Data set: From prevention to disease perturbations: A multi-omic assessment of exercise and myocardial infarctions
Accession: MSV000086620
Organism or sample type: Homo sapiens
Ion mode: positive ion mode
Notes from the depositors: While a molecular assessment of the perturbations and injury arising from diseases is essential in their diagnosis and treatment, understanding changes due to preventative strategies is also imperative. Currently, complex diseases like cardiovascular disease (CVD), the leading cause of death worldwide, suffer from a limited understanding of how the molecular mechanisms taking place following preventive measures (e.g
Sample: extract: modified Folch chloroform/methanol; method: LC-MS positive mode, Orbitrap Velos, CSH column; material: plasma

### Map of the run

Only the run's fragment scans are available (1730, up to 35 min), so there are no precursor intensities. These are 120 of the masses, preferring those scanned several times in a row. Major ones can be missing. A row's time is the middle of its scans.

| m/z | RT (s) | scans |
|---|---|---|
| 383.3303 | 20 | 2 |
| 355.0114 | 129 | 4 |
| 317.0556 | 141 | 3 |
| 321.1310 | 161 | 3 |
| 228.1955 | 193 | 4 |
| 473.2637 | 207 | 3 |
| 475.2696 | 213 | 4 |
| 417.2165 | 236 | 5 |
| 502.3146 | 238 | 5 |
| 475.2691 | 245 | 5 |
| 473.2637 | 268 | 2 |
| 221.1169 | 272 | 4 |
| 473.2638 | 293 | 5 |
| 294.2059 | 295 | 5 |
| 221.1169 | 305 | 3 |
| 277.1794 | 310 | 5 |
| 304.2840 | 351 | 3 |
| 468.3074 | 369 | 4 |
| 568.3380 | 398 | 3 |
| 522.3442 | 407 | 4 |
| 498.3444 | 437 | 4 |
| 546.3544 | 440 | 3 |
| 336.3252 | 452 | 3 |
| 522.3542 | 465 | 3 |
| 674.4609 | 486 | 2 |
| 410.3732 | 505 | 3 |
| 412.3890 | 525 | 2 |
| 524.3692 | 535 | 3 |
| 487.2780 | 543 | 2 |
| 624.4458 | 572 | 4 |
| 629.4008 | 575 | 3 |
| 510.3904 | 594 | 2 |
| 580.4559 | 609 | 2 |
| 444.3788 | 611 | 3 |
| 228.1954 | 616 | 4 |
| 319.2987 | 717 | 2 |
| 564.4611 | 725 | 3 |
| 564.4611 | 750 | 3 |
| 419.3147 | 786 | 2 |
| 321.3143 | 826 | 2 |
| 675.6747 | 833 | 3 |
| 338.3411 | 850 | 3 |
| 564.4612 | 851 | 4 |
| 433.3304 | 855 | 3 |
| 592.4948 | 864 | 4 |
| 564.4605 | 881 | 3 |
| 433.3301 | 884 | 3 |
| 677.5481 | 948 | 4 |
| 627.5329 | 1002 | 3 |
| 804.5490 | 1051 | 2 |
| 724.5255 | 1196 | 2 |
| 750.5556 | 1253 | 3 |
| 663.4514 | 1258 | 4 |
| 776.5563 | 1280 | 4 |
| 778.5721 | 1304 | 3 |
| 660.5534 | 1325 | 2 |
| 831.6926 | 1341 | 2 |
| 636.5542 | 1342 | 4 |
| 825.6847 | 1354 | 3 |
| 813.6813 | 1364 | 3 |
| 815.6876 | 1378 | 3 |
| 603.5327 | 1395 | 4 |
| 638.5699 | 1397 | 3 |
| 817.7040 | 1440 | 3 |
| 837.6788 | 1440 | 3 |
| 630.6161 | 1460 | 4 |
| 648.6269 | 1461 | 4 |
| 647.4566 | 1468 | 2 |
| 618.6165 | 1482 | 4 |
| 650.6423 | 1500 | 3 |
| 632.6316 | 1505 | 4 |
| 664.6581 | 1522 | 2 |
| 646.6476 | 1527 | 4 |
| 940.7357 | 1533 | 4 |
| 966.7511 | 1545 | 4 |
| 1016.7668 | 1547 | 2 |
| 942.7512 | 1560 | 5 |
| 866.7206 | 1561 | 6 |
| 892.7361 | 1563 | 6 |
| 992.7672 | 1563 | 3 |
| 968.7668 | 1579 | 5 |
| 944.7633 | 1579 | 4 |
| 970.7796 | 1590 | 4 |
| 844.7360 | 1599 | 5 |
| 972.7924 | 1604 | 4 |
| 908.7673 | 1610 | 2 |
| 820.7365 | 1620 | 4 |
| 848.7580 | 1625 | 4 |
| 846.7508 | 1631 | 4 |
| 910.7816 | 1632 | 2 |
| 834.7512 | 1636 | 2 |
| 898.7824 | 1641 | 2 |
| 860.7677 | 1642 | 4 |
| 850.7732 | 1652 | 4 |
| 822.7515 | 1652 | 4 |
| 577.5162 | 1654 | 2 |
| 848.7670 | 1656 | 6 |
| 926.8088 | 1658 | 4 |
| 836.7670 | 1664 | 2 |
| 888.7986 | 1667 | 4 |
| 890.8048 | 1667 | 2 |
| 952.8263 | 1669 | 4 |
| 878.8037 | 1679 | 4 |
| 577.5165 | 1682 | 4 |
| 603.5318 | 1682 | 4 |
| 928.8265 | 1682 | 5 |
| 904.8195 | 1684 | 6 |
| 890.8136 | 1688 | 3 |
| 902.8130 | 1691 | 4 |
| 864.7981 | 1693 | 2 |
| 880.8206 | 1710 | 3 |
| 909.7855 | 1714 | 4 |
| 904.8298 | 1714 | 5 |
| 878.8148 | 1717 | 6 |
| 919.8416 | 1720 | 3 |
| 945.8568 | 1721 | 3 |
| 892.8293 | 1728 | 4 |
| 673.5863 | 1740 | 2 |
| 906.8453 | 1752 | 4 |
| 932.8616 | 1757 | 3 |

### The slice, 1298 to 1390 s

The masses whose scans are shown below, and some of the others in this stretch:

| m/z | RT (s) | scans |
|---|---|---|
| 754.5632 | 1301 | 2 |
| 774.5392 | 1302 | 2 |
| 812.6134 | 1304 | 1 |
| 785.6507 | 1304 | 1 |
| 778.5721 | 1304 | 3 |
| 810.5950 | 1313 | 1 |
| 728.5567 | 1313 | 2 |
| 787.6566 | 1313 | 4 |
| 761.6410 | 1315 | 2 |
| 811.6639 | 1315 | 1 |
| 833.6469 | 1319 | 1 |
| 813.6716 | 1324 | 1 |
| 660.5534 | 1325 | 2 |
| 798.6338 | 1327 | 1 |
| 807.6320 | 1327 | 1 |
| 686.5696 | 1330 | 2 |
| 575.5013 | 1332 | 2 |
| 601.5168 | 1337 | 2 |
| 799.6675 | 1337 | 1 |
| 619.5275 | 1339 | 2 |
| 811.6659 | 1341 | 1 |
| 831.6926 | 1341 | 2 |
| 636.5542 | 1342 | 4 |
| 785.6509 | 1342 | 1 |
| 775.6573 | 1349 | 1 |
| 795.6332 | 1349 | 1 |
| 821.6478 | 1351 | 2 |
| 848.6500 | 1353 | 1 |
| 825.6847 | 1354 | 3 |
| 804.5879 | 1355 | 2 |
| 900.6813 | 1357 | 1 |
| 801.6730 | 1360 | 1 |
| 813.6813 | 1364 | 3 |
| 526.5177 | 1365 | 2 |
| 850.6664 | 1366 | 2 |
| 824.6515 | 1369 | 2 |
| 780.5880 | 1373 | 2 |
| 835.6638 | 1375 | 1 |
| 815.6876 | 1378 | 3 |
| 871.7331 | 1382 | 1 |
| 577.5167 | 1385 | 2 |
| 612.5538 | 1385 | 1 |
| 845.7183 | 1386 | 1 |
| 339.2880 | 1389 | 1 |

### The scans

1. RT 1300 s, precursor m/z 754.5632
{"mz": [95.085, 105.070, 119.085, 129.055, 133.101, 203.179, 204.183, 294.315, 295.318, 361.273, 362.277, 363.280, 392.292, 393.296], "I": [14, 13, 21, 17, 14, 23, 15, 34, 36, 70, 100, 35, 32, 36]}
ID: Fragments with one fitting formula: 133.101 C10H13+, 129.055 C6H9O3+, 119.085 C9H11+, 105.070 C8H9+, 95.085 C7H11+.

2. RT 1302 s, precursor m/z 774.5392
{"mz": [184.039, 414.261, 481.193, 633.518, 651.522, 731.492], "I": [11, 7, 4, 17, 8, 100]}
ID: Tentative composition C43H78NNaO7P+. A better scan would help confirm this.

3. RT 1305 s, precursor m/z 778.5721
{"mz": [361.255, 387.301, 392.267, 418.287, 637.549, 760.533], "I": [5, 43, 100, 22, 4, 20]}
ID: Composition C45H81NO7P+; not identified further. Estimated probability 0.97. Class: Glycerophospholipids. A better scan would help confirm this.
Fragment ions: 387.301 C22H44O3P+

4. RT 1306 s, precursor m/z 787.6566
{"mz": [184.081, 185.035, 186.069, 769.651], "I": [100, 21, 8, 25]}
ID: Tentative composition C45H90N2O6P+. What was isolated is the M+2 isotope of that ion.

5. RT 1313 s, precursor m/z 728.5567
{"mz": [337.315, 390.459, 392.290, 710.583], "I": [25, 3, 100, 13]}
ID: Tentative composition C41H79NO7P+. A better scan would help confirm this.

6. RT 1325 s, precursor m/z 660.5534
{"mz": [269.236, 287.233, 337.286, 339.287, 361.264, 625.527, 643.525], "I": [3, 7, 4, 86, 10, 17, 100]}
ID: Composition C41H74NO5+; not identified further. A better scan would help confirm this.

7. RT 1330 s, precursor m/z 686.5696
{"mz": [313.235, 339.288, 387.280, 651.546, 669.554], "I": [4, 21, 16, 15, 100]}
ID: Tentative composition C43H76NO5+. Much of the strong signal is not assigned to this ion.

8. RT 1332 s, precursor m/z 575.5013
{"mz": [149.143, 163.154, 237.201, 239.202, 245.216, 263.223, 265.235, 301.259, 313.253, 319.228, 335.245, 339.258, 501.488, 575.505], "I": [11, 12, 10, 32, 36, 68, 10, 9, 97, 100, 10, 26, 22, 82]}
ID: Tentative composition C37H67O4+.

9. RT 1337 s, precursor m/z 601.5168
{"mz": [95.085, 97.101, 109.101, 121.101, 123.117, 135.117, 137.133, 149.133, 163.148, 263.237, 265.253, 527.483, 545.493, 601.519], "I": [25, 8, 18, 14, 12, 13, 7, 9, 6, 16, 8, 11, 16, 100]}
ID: Tentative composition C39H69O4+. Estimated probability 0.85.
Fragment ions: 601.519 precursor; 545.493 C36H65O3+ loss of C3H4O; 527.483 C36H63O2+ loss of C3H6O2; 265.253 C18H33O+; 263.237 C18H31O+; 163.148 C12H19+; 149.133 C11H17+; 137.133 C10H17+; 135.117 C10H15+; 123.117 C9H15+; 121.101 C9H13+; 109.101 C8H13+; 97.101 C7H13+; 95.085 C7H11+

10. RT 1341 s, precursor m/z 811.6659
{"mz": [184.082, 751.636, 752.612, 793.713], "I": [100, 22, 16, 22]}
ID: Tentative composition C47H92N2O6P+. A better scan would help confirm this.

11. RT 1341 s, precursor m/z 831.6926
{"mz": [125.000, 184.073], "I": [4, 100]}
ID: Likely formula C47H95N2O7P ([M+H]+, ion C47H96N2O7P+). Estimated probability 0.83.
Fragment ions: 184.073 C5H15NO4P+; 125.000 C2H6O4P+

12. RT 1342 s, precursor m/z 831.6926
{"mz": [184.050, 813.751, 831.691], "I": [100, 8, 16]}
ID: Likely formula C47H95N2O7P ([M+H]+, ion C47H96N2O7P+). A better scan would help confirm this. Estimated probability 0.78.

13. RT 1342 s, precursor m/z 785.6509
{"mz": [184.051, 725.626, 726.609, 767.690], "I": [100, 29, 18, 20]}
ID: Likely the lipid SM 40:2;O2 (C45H89N2O6P, [M+H]+). Estimated probability 0.73.

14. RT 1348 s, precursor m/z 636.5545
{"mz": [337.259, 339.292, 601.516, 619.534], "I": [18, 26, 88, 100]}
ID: Composition C39H74NO5+; not identified further. Estimated probability 1.00.
Fragment ions: 601.516 C39H69O4+ loss of H2O + NH3; 339.292 C24H37N+•; 337.259 C20H35NO3+•

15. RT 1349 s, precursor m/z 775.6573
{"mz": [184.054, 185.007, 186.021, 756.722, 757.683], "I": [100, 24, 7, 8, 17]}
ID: Tentative composition C44H90N2O6P+. What was isolated is the M+2 isotope of that ion.

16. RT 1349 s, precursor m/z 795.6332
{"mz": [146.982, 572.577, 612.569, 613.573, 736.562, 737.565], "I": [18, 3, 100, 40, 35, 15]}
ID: Likely formula C44H89N2O6P ([M+Na]+, ion C44H89N2NaO6P+). Estimated probability 0.78. Class: Sphingolipids.
Fragment ions: 736.562 C41H80NNaO6P+ loss of C3H9N; 146.982 C2H5NaO4P+

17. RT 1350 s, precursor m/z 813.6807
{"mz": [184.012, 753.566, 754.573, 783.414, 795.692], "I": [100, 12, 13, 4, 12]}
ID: Composition C47H94N2O6P+; not identified further. A better scan would help confirm this.

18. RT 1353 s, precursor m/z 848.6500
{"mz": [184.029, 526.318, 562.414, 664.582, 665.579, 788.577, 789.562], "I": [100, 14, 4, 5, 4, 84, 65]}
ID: Tentative composition C50H91NO7P+. A better scan would help confirm this.

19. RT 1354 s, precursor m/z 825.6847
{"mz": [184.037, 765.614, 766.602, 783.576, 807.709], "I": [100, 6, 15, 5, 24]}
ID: Likely the lipid SM 43:3;O2 (C48H93N2O6P, [M+H]+). A better scan would help confirm this. Estimated probability 0.76.
Fragment ions: 765.614 C46H86O6P+ loss of C2H8N2; 184.037 C4H11NO5P+

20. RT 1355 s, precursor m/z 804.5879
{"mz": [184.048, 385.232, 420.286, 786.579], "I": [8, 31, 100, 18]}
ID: Composition C47H83NO7P+; not identified further. A better scan would help confirm this. Estimated probability 0.98.
Fragment ions: 786.579 C47H81NO6P+ loss of H2O; 420.286 C21H43NO5P+

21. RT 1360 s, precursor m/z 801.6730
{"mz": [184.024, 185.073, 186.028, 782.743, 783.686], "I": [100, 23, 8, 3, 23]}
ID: Tentative composition C46H92N2O6P+. What was isolated is the M+2 isotope of that ion.

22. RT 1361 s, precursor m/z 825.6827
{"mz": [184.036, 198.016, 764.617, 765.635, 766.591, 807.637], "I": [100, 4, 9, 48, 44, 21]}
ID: Tentative composition C48H94N2O6P+. A better scan would help confirm this.

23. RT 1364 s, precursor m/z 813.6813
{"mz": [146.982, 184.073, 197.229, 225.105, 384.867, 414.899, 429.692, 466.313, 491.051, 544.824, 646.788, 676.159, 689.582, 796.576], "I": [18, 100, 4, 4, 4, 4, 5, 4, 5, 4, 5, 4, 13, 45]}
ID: Likely formula C47H93N2O6P ([M+H]+, ion C47H94N2O6P+). A better scan would help confirm this. Estimated probability 0.89.
Fragment ions: 689.582 C40H82O6P+ loss of C7H12N2; 184.073 C5H15NO4P+

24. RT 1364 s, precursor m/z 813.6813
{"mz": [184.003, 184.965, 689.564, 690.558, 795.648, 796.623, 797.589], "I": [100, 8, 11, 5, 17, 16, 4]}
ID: Tentative composition C47H94N2O6P+. A better scan would help confirm this.

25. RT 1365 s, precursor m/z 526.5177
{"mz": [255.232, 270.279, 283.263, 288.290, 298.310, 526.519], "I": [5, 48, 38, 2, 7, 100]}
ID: Composition C33H68NO3+; not identified further. A better scan would help confirm this. Estimated probability 0.97.
Fragment ions: 526.519 precursor; 298.310 C19H40NO+; 288.290 C17H38NO2+; 283.263 C18H35O2+; 270.279 C17H36NO+; 255.232 C16H31O2+

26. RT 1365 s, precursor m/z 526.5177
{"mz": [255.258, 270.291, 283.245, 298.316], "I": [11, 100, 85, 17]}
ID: Tentative composition C33H68NO3+.

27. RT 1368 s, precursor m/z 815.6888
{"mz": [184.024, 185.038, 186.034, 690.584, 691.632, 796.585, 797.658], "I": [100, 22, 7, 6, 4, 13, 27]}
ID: Tentative composition C47H94N2O6P+. What was isolated is the M+2 isotope of that ion.

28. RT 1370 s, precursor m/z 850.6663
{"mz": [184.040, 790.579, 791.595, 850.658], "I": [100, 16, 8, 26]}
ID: A weak lead: PC O-42:5, C50H92NO7P, [M+H]+. Estimated probability 0.59.
Fragment ions: 850.658 precursor; 791.595 C47H84O7P+ loss of C3H9N; 184.040 C11H6NO2+

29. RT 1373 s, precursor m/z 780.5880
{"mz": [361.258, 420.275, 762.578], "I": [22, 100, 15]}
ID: Tentative composition C45H83NO7P+. A better scan would help confirm this.

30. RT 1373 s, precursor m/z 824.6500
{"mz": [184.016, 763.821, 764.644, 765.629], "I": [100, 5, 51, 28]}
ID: Likely formula C48H90NO7P ([M+H]+, ion C48H91NO7P+). A better scan would help confirm this. Estimated probability 0.73.
Fragment ions: 764.644 C47H89O5P+•; 184.016 C7H7NO3P+

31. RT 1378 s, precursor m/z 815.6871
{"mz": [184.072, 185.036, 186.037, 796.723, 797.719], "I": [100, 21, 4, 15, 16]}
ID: A weak lead: SM 42:2;O2, C47H93N2O6P, [M+H]+. What was isolated is the M+2 isotope of that ion. Estimated probability 0.60.

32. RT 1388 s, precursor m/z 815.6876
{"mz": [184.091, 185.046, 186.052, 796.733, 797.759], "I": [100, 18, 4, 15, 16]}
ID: Tentative composition C47H94N2O6P+. What was isolated is the M+2 isotope of that ion.

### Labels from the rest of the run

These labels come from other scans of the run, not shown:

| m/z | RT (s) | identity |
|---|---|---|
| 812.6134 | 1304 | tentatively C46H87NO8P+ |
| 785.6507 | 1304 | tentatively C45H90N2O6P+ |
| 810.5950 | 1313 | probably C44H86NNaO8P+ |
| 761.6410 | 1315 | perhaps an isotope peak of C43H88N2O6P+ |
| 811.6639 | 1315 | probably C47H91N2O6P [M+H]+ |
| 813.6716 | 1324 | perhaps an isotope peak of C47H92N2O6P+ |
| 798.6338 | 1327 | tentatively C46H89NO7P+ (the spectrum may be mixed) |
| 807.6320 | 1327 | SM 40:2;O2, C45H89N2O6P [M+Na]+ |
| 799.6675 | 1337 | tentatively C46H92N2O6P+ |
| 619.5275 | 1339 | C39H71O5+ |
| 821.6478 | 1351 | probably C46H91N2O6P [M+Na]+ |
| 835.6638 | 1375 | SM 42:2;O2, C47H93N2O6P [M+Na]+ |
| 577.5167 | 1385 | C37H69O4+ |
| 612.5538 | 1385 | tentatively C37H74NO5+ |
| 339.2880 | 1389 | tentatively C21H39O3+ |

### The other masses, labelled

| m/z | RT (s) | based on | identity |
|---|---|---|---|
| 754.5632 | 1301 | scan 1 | unknown |
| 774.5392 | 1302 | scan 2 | tentatively C43H78NNaO7P+ |
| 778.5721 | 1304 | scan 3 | probably C45H81NO7P+ |
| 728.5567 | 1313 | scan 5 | tentatively C41H79NO7P+ |
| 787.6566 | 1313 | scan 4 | perhaps an isotope peak of C45H90N2O6P+ |
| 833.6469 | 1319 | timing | probably [M+Na]+ of the molecule that gives 811.6639 (C47H91N2O6P) |
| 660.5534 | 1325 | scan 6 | probably C41H74NO5+ |
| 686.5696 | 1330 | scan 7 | tentatively C43H76NO5+ (the spectrum may be mixed) |
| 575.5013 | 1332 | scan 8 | tentatively C37H67O4+ |
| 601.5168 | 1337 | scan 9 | tentatively C39H69O4+ |
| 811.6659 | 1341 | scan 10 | tentatively C47H92N2O6P+ |
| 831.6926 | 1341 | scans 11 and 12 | probably C47H95N2O7P [M+H]+ |
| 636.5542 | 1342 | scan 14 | C39H74NO5+ |
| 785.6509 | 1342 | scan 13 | likely SM 40:2;O2, C45H89N2O6P [M+H]+ |
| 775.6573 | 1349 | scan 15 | perhaps an isotope peak of C44H90N2O6P+ |
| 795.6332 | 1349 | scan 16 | probably C44H89N2O6P [M+Na]+ |
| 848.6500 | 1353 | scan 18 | tentatively C50H91NO7P+ |
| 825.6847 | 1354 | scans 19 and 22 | likely SM 43:3;O2, C48H93N2O6P [M+H]+ |
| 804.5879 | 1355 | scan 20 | probably C47H83NO7P+ |
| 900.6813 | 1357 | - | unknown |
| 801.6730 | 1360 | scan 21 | perhaps an isotope peak of C46H92N2O6P+ |
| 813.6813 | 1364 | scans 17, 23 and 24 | probably C47H93N2O6P [M+H]+ |
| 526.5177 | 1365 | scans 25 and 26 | probably C33H68NO3+ |
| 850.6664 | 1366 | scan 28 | tentatively PC O-42:5, C50H92NO7P [M+H]+ |
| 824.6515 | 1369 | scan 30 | probably C48H90NO7P [M+H]+ |
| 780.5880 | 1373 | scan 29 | tentatively C45H83NO7P+ |
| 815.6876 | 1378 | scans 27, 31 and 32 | perhaps an isotope peak of C47H94N2O6P+ |
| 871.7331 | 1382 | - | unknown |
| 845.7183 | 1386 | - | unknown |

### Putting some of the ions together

- At 1315 s, 2 masses probably come from one molecule, C47H91N2O6P: 811.6639 [M+H]+ and 833.6469 [M+Na]+.